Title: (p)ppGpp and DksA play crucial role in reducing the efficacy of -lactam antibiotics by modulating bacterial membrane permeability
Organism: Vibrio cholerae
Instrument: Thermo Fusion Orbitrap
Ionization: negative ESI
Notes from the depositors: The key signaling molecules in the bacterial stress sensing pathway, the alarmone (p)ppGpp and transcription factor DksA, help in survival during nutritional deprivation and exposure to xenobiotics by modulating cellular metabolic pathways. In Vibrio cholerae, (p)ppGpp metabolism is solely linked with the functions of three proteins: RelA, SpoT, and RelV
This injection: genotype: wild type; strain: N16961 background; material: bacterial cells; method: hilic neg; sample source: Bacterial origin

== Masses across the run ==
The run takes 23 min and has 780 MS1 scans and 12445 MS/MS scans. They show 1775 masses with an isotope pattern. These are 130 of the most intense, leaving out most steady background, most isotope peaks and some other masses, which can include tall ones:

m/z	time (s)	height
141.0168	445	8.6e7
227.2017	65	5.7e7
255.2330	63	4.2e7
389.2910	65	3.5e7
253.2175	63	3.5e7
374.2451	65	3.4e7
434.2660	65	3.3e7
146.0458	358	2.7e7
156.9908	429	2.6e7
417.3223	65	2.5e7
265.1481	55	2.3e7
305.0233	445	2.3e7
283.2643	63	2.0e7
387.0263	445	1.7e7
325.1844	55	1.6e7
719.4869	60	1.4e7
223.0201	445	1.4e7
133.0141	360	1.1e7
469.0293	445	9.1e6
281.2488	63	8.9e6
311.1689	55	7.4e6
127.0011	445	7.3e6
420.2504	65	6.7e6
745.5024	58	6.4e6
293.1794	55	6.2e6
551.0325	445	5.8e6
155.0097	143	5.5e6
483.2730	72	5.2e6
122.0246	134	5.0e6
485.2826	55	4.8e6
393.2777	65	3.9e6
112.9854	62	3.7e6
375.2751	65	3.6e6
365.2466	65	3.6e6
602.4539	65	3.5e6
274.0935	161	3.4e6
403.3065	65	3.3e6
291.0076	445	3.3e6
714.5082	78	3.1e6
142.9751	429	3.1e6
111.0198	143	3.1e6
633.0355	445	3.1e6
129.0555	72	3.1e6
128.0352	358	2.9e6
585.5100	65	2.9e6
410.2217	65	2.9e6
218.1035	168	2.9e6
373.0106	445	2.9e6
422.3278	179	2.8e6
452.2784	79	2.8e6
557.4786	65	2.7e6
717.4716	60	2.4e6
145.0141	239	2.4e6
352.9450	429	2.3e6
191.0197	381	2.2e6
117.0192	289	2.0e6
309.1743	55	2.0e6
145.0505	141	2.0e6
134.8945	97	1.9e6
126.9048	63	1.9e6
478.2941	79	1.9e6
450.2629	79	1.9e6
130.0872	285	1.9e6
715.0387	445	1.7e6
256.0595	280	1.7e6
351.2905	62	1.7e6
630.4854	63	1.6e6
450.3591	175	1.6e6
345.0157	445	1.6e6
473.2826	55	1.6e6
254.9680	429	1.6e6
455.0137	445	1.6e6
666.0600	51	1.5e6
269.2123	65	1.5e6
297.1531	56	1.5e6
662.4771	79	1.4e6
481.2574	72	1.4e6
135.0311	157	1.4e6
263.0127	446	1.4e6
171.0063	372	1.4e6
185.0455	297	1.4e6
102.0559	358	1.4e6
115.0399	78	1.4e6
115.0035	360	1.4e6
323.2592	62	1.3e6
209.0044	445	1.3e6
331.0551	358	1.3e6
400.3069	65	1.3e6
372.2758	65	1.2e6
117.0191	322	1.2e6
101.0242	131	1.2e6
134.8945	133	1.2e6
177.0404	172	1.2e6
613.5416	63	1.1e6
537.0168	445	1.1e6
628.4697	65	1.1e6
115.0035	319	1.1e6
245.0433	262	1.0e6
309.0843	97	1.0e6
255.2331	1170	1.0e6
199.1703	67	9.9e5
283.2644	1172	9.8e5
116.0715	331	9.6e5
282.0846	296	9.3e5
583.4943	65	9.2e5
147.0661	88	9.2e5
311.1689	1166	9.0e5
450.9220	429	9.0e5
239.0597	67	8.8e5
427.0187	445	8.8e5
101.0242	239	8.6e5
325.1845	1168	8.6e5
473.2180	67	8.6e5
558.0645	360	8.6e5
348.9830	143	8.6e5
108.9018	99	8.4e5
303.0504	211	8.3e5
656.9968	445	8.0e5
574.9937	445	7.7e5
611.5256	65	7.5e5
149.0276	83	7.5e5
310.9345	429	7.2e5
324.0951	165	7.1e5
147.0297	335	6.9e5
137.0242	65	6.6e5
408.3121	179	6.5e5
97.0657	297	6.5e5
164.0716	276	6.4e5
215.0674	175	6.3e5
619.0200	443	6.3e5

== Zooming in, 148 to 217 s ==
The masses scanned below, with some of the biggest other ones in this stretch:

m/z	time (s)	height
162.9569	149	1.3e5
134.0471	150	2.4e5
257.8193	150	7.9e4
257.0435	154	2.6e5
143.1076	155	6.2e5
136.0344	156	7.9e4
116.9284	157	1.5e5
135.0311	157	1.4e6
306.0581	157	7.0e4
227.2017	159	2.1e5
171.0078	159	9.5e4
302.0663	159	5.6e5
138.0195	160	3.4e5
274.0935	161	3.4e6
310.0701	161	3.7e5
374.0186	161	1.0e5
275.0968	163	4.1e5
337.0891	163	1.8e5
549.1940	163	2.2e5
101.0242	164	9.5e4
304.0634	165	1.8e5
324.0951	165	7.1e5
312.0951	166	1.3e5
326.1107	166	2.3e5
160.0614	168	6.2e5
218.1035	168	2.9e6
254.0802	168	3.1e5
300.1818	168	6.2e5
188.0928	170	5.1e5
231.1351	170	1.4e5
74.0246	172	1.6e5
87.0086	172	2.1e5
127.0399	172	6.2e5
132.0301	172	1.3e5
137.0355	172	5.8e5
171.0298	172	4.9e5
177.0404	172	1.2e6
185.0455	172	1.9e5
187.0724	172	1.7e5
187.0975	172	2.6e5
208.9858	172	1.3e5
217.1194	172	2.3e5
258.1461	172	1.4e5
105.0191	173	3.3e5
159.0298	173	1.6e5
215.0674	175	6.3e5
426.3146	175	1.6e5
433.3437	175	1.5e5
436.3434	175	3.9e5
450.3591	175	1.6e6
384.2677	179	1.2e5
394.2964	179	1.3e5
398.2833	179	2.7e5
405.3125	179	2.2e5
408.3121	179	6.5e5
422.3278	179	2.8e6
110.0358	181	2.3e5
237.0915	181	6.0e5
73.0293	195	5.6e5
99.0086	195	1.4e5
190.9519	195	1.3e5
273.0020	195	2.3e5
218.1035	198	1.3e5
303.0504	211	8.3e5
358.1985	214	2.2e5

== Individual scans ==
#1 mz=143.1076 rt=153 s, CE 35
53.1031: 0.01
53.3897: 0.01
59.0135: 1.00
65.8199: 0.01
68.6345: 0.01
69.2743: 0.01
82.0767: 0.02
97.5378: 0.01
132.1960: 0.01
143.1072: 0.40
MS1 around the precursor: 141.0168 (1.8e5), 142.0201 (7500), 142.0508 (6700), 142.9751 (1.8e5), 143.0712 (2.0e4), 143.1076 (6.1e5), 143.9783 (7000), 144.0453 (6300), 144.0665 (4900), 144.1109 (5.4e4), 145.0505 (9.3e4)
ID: Ion C8H15O2-, likely [M-H]- of C8H16O2; structure open. A better scan would help confirm this. (p = 0.71).
Structure candidates for C8H16O2 [M-H]-, most likely first:
- Hexyl acetate, CCCCCCOC(C)=O, p=22%
- not listed, p=78%
Peak assignments:
- 143.1072 C8H15O2- precursor
- 59.0135 C2H3O2- (loss of C6H12)

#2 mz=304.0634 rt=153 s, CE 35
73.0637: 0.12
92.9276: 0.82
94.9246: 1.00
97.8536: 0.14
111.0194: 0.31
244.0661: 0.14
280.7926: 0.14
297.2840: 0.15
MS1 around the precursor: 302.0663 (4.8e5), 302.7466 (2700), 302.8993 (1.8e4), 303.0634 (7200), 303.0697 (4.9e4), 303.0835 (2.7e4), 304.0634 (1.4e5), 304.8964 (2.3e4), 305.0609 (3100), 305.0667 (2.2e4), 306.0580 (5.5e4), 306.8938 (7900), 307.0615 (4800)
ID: Reads as inorganic or metal-containing ion. (p = 0.80)

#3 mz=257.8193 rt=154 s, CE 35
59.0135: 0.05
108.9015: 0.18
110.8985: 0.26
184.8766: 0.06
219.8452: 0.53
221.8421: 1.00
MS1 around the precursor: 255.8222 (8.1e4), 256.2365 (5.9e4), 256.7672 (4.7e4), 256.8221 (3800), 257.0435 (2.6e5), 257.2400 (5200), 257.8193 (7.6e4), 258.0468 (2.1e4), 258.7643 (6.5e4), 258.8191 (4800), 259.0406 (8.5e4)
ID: Reads as inorganic or metal-containing ion. (p = 0.80)

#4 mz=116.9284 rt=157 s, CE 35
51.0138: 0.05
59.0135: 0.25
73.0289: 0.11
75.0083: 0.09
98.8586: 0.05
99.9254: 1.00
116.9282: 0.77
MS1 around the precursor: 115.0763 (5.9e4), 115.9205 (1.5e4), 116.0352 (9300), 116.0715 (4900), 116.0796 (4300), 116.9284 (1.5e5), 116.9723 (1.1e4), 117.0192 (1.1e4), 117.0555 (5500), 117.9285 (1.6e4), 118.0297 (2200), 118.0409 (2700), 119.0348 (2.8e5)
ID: Unknown.

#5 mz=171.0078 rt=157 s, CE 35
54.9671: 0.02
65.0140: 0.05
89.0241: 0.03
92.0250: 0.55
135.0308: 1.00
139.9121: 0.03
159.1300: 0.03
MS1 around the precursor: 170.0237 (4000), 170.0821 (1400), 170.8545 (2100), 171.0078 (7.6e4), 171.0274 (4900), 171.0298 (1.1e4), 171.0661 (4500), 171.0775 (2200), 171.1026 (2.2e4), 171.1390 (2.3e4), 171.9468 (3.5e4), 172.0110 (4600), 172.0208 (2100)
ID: The ion is C5H4ClN4O-. (p = 1.00).
Peak assignments:
- 135.0308 C5H3N4O- (loss of HCl)
- 92.0250 C4H2N3- (loss of CH2ClNO)
- 65.0140 C3HN2-

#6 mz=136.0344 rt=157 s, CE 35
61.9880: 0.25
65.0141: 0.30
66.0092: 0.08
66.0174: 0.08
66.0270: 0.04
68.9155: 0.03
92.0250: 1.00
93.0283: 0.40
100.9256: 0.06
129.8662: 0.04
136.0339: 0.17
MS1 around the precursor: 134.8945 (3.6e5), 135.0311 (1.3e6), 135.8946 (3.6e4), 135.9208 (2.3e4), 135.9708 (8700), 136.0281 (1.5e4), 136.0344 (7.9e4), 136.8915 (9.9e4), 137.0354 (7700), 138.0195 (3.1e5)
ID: The ion is C5H3N4O-. (p = 0.98) Class: Imidazopyrimidines. What was isolated is the M+1 isotope of that ion. The spectrum may be mixed.

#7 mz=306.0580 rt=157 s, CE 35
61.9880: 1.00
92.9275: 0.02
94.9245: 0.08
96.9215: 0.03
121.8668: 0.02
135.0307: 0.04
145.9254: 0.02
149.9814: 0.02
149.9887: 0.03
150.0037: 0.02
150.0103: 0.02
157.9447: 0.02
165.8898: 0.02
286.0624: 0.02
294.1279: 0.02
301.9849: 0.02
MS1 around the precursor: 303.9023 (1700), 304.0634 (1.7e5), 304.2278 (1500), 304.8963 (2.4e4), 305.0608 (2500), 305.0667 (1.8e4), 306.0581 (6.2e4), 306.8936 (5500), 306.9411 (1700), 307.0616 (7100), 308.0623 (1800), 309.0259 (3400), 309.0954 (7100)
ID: Candidate ion formulas, none certain: C9H12N3O9-, score 0.57.

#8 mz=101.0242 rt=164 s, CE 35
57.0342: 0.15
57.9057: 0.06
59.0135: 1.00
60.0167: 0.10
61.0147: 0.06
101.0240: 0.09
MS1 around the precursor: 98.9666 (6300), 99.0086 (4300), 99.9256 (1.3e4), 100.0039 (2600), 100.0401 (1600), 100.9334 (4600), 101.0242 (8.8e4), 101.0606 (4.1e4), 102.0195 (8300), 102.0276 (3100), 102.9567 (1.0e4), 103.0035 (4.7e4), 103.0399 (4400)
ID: The ion is C4H5O3-. (p = 0.97).
Peak assignments:
- 101.0240 C4H5O3- precursor
- 59.0135 C2H3O2- (loss of C2H2O)
- 57.0342 C3H5O- (loss of CO2)

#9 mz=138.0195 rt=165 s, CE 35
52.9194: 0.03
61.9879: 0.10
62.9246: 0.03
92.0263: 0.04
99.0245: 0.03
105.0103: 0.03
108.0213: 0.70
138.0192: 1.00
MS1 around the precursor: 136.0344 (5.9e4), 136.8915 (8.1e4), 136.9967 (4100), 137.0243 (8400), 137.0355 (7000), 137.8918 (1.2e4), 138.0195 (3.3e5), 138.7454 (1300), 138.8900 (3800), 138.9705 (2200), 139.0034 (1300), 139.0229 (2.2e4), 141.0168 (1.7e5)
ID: The ion is C6H4NO3-.

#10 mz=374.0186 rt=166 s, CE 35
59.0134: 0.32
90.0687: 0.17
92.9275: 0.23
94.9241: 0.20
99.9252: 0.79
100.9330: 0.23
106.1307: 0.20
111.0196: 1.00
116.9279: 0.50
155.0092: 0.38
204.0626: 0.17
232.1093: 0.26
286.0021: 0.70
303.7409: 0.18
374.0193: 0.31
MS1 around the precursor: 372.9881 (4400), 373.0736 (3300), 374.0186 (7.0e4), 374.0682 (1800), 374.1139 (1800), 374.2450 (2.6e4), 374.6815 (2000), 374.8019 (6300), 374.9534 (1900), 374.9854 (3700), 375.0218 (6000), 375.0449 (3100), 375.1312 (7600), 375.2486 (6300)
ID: Reads as inorganic or metal-containing ion. A better scan would help confirm this. (p = 0.78)

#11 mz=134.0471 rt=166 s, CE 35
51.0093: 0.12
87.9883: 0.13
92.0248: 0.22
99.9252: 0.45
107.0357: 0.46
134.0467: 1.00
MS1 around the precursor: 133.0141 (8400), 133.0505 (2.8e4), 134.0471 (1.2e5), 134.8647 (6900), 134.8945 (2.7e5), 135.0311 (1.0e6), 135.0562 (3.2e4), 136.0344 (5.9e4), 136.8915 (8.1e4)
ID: The ion is C5H4N5-. May be an in-source fragment.

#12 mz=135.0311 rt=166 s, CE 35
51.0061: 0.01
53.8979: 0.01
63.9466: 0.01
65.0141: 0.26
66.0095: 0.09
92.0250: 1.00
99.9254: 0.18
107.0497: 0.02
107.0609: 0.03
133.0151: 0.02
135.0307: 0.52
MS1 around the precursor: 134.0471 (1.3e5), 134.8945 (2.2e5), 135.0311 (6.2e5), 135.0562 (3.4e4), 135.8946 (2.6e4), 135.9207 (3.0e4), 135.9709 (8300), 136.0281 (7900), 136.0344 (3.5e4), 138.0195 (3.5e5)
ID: The ion is C5H3N4O-. (p = 1.00).
Peak assignments:
- 135.0307 C5H3N4O- precursor
- 92.0250 C4H2N3- (loss of HNCO)
- 65.0141 C3HN2- (loss of C2H2N2O)

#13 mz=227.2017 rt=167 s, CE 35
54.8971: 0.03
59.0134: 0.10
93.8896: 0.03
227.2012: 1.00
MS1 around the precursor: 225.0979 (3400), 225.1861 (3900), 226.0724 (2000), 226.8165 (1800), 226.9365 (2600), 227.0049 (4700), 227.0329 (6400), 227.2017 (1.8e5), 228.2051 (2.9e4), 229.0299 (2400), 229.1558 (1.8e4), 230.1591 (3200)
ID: Ion C14H27O2-, likely [M-H]- of C14H28O2; structure open. (p = 0.81).
Structure candidates for C14H28O2 [M-H]-, most likely first:
- Dodecyl acetate, CCCCCCCCCCCCOC(C)=O, p=25%
- not listed, p=75%
Peak assignments:
- 227.2012 C14H27O2- precursor
- 59.0134 C2H3O2-

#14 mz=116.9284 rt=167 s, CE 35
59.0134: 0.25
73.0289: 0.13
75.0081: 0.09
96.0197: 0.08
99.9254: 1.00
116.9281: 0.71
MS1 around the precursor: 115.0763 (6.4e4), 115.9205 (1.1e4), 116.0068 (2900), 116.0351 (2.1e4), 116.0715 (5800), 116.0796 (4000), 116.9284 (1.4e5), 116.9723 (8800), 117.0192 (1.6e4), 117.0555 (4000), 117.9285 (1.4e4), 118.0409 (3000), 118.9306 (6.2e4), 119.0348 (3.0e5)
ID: Unassigned.

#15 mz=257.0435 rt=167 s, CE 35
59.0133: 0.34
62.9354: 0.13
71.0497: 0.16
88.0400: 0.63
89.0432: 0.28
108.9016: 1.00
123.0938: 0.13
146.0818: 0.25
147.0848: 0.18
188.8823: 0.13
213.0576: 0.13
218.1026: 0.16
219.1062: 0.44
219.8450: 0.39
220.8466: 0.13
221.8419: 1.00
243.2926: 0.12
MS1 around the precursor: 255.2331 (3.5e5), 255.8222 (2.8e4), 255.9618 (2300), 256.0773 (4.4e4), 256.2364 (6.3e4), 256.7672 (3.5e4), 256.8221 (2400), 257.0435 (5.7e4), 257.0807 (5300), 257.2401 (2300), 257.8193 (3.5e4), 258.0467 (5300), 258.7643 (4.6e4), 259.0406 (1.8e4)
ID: Reads as inorganic or metal-containing ion. (p = 0.80)

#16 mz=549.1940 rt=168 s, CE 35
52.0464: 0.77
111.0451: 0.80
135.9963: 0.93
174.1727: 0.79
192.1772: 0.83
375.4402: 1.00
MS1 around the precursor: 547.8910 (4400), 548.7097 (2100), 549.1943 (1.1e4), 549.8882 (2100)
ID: The ion is C22H33N2O14-. Another ion of the same compound would help confirm this. Much of the strong signal is not assigned to this ion.

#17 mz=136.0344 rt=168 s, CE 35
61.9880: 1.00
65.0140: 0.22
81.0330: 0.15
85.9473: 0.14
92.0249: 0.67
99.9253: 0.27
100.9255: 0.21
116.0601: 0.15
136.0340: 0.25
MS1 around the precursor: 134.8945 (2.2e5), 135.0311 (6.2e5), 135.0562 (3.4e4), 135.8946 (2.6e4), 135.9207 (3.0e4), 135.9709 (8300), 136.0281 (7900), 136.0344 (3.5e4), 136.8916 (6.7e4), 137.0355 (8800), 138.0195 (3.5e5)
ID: The ion is C5H3N4O-. What was isolated is the M+1 isotope of that ion. The spectrum may be mixed.

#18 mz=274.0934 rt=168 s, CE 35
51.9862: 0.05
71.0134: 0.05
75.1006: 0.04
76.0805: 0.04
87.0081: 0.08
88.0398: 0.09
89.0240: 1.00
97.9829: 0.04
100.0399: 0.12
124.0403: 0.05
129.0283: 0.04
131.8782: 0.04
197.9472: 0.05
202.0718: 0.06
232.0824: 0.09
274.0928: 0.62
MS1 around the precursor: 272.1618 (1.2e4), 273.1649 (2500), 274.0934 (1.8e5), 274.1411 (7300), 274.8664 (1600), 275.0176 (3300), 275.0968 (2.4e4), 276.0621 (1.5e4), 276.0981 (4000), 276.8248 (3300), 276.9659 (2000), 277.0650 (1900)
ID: Ion C11H16NO7-, likely [M-H]- of C11H17NO7; structure open. (p = 0.94).
Structure candidates for C11H17NO7 [M-H]-, most likely first:
- CC(O)=NC1C2OCC(O2)C(O)C1OC(C)C(=O)O, p=43%
- CC(=O)NC1C2COC(O2)C(O)C1OC(C)C(=O)O, p=6%
- not listed, p=51%
Peak assignments:
- 274.0928 C11H16NO7- precursor
- 232.0824 C9H14NO6- (loss of C2H2O)
- 202.0718 C8H12NO5- (loss of C3H4O2)
- 124.0403 C6H6NO2-
- 100.0399 C4H6NO2-
- 89.0240 C3H5O3-
- 88.0398 C3H6NO2-
- 87.0081 C3H3O3-
- 71.0134 C3H3O2-

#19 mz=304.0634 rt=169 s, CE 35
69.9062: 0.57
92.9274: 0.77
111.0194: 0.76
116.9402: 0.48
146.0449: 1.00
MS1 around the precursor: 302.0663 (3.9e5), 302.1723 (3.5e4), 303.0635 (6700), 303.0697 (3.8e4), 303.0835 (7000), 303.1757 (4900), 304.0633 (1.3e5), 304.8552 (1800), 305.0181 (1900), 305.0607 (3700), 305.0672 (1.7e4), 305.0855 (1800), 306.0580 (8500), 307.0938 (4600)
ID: Ion formula probably C10H13ClN5O4-. What was isolated is the M+2 isotope of that ion.

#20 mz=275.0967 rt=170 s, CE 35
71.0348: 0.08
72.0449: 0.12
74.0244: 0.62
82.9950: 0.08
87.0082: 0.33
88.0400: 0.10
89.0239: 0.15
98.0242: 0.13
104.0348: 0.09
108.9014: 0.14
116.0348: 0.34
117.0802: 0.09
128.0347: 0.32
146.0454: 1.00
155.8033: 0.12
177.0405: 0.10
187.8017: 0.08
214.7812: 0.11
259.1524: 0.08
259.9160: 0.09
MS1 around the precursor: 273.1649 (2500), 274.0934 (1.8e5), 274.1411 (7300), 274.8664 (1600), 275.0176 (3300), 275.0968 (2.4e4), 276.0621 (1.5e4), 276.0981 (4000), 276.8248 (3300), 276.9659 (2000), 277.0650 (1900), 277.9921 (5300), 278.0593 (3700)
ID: Ion C11H16NO7-, likely [M-H]- of C11H17NO7; structure open. What was isolated is the M+1 isotope of that ion. (p = 0.92)

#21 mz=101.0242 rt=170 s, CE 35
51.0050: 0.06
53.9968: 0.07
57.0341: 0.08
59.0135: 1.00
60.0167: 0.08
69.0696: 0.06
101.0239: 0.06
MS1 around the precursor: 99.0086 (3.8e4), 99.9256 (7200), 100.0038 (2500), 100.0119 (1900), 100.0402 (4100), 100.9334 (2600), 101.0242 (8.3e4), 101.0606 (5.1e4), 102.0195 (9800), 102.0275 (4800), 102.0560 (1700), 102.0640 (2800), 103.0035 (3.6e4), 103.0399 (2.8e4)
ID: The ion is C4H5O3-. (p = 0.97).
Peak assignments:
- 101.0239 C4H5O3- precursor
- 59.0135 C2H3O2- (loss of C2H2O)
- 57.0341 C3H5O- (loss of CO2)

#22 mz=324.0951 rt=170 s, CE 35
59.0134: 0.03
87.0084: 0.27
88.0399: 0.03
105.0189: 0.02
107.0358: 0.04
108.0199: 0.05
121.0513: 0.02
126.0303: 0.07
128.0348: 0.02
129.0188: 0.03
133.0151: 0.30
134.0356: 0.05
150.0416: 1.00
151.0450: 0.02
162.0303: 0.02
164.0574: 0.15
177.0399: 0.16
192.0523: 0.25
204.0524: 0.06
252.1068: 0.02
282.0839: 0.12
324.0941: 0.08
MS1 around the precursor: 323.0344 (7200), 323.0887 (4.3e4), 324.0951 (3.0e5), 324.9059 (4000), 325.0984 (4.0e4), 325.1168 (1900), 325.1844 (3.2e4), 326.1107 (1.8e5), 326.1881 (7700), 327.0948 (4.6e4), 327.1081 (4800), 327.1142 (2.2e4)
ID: Ion C12H14N5O6-, likely [M-H]- of C12H15N5O6; structure open. (p = 0.97).
Structure candidates for C12H15N5O6 [M-H]-, most likely first:
- CC(=O)NC1=NC(=O)C2N=CN(C3OC(CO)C(O)C3O)C2=N1, p=24%
- CC(=O)OCC1OC(n2cnc3c(=O)[nH]c(N)nc32)C(O)C1O, p=4%
- not listed, p=72%
Peak assignments:
- 324.0941 C12H14N5O6- precursor
- 282.0839 C10H12N5O5- (loss of C2H2O)
- 204.0524 C8H6N5O2-
- 192.0523 C7H6N5O2-
- 177.0399 C6H9O6-
- 164.0574 C6H6N5O-
- 150.0416 C5H4N5O-
- 134.0356 C6H4N3O-
- 126.0303 C4H4N3O2-
- 108.0199 C4H2N3O-
- 107.0358 C4H3N4-
- 87.0084 C3H3O3-

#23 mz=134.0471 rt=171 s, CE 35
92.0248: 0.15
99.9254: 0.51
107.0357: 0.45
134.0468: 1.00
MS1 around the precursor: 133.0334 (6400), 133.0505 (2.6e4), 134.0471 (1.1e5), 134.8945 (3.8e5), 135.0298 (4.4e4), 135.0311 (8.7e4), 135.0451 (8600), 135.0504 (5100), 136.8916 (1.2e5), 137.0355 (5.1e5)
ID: Ion formula probably C5H4N5-. (p = 0.89).
Peak assignments:
- 134.0468 C5H4N5- precursor
- 107.0357 C4H3N4- (loss of HCN)
- 92.0248 C4H2N3- (loss of CH2N2)

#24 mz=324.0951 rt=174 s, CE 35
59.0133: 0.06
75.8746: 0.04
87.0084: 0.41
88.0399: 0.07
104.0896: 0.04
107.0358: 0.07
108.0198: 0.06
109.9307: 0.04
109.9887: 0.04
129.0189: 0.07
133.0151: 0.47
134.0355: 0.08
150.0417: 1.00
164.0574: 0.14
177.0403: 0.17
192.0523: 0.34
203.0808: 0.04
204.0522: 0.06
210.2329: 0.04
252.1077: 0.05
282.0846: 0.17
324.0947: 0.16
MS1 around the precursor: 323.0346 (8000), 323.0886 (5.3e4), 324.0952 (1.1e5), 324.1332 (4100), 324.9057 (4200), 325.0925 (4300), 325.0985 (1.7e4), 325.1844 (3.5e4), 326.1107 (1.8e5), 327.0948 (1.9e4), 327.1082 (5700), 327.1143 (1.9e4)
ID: Ion C12H14N5O6-, likely [M-H]- of C12H15N5O6; structure open. (p = 0.96).
Structure candidates for C12H15N5O6 [M-H]-, most likely first:
- CC(=O)NC1=NC(=O)C2N=CN(C3OC(CO)C(O)C3O)C2=N1, p=24%
- CC(=O)OCC1OC(n2cnc3c(=O)[nH]c(N)nc32)C(O)C1O, p=4%
- not listed, p=72%
Peak assignments:
- 324.0947 C12H14N5O6- precursor
- 204.0522 C8H6N5O2-
- 192.0523 C7H6N5O2-
- 164.0574 C6H6N5O-
- 150.0417 C5H4N5O-
- 134.0355 C6H4N3O-
- 129.0189 C5H5O4-
- 108.0198 C4H2N3O-
- 107.0358 C4H3N4-
- 88.0399 C3H6NO2-
- 87.0084 C3H3O3-
- 59.0133 C2H3O2-

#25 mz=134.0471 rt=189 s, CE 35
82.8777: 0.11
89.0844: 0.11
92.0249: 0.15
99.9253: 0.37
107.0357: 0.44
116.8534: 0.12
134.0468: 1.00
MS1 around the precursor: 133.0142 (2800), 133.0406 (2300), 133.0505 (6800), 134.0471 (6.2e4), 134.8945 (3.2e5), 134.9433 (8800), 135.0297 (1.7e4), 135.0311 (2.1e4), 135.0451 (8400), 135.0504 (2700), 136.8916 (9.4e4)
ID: The ion is C5H4N5-. A better scan would help confirm this.

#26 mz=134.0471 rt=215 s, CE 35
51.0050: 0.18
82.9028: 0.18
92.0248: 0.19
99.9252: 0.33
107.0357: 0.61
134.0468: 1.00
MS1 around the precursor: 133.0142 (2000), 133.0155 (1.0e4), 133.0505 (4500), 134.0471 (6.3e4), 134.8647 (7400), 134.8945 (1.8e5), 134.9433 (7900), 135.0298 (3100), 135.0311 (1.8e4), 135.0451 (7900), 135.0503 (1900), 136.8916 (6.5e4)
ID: Ion C5H4N5-, likely [M-H]- of C5H5N5; structure open. (p = 0.90).
Structure candidates for C5H5N5 [M-H]-, most likely first:
- Adenine, Nc1nc[nH]c2ncnc1-2, p=32%
- not listed, p=68%
Peak assignments:
- 134.0468 C5H4N5- precursor
- 107.0357 C4H3N4- (loss of HCN)
- 92.0248 C4H2N3- (loss of CH2N2)

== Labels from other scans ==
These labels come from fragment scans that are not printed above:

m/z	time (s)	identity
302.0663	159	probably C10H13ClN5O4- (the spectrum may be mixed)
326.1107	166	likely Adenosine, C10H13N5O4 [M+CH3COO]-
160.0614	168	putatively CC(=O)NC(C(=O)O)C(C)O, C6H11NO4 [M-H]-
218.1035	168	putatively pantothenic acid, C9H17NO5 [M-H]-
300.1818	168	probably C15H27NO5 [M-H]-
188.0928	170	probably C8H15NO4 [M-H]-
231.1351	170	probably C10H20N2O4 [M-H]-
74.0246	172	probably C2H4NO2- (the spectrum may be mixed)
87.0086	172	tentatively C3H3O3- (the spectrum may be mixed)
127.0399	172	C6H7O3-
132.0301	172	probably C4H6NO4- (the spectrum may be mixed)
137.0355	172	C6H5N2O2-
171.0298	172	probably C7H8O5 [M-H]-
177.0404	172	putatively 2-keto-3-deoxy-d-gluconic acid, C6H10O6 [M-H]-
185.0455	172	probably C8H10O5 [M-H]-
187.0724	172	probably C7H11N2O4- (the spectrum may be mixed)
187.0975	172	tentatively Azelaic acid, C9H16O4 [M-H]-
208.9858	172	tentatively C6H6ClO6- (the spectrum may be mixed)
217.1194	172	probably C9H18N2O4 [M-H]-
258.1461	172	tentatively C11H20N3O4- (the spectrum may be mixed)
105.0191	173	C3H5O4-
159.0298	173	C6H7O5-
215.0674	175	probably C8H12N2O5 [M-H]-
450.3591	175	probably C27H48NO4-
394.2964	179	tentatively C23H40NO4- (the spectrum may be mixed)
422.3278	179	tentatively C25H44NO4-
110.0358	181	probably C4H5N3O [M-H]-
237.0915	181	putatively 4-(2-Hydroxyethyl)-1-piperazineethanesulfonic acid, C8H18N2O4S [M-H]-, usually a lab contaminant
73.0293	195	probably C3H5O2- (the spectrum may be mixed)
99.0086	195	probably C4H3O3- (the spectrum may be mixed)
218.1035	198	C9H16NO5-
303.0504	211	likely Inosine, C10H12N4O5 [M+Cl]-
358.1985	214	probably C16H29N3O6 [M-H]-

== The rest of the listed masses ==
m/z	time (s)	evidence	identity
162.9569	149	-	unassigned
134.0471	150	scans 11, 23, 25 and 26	probably C5H5N5 [M-H]-
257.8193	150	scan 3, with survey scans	probably an isotope peak of 255.8222
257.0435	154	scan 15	probably an inorganic or metal-containing ion
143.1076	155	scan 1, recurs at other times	probably C8H16O2 [M-H]- (perhaps background, or a peak's tail)
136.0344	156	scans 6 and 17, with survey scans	probably an isotope peak of 135.0311
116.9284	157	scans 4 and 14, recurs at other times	unassigned (perhaps background, or a peak's tail)
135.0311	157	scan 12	C5H3N4O-
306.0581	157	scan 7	unassigned
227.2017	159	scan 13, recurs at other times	probably C14H28O2 [M-H]- (perhaps background, or a peak's tail)
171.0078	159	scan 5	C5H4ClN4O-
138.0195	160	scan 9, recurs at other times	probably C6H4NO3- (perhaps background, or a peak's tail)
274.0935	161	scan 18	probably C11H17NO7 [M-H]-
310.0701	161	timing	probably [M+Cl]- of the molecule that gives 274.0935 (C11H17NO7)
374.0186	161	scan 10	probably an inorganic or metal-containing ion
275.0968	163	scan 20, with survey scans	probably an isotope peak of 274.0935
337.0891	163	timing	probably [M+NO3]- of the molecule that gives 274.0935 (C11H17NO7)
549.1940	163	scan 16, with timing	probably [2M-H]- of the molecule that gives 274.0935 (C11H17NO7)
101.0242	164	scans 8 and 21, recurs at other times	C4H5O3- (perhaps background, or a peak's tail)
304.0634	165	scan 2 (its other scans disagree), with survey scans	probably an isotope peak of 302.0663
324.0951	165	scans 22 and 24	probably C12H15N5O6 [M-H]-
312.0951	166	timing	probably [M+HCOO]- of the molecule that gives 326.1107 (likely Adenosine)
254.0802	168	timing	probably [M+Cl]- of the molecule that gives 218.1035 (putatively pantothenic acid)
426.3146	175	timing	probably [M+Cl]- of the molecule that gives 450.3591 (C25H45NO2)
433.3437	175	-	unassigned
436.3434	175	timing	probably [M+HCOO]- of the molecule that gives 450.3591 (C25H45NO2)
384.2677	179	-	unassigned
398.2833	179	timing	probably [M+Cl]- of the molecule that gives 422.3278 (tentatively C23H41NO2)
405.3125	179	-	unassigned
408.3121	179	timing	probably [M+HCOO]- of the molecule that gives 422.3278 (tentatively C23H41NO2)
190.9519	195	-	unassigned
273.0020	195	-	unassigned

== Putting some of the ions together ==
- At 161 s, 4 masses probably come from one molecule, C11H17NO7: 274.0935 [M-H]-, 310.0701 [M+Cl]-, 337.0891 [M+NO3]- and 549.1940 [2M-H]-.
- At 166 s, 2 masses probably come from one molecule, likely Adenosine (C10H13N5O4): 326.1107 [M+CH3COO]- and 312.0951 [M+HCOO]-.
- At 168 s, 2 masses probably come from one molecule, putatively pantothenic acid (C9H17NO5): 218.1035 [M-H]- and 254.0802 [M+Cl]-.
- At 175 s, 3 masses probably come from one molecule, C25H45NO2: 450.3591 [M+CH3COO]-, 436.3434 [M+HCOO]- and 426.3146 [M+Cl]-.
- At 179 s, 3 masses probably come from one molecule, C23H41NO2: 422.3278 [M+CH3COO]-, 408.3121 [M+HCOO]- and 398.2833 [M+Cl]-.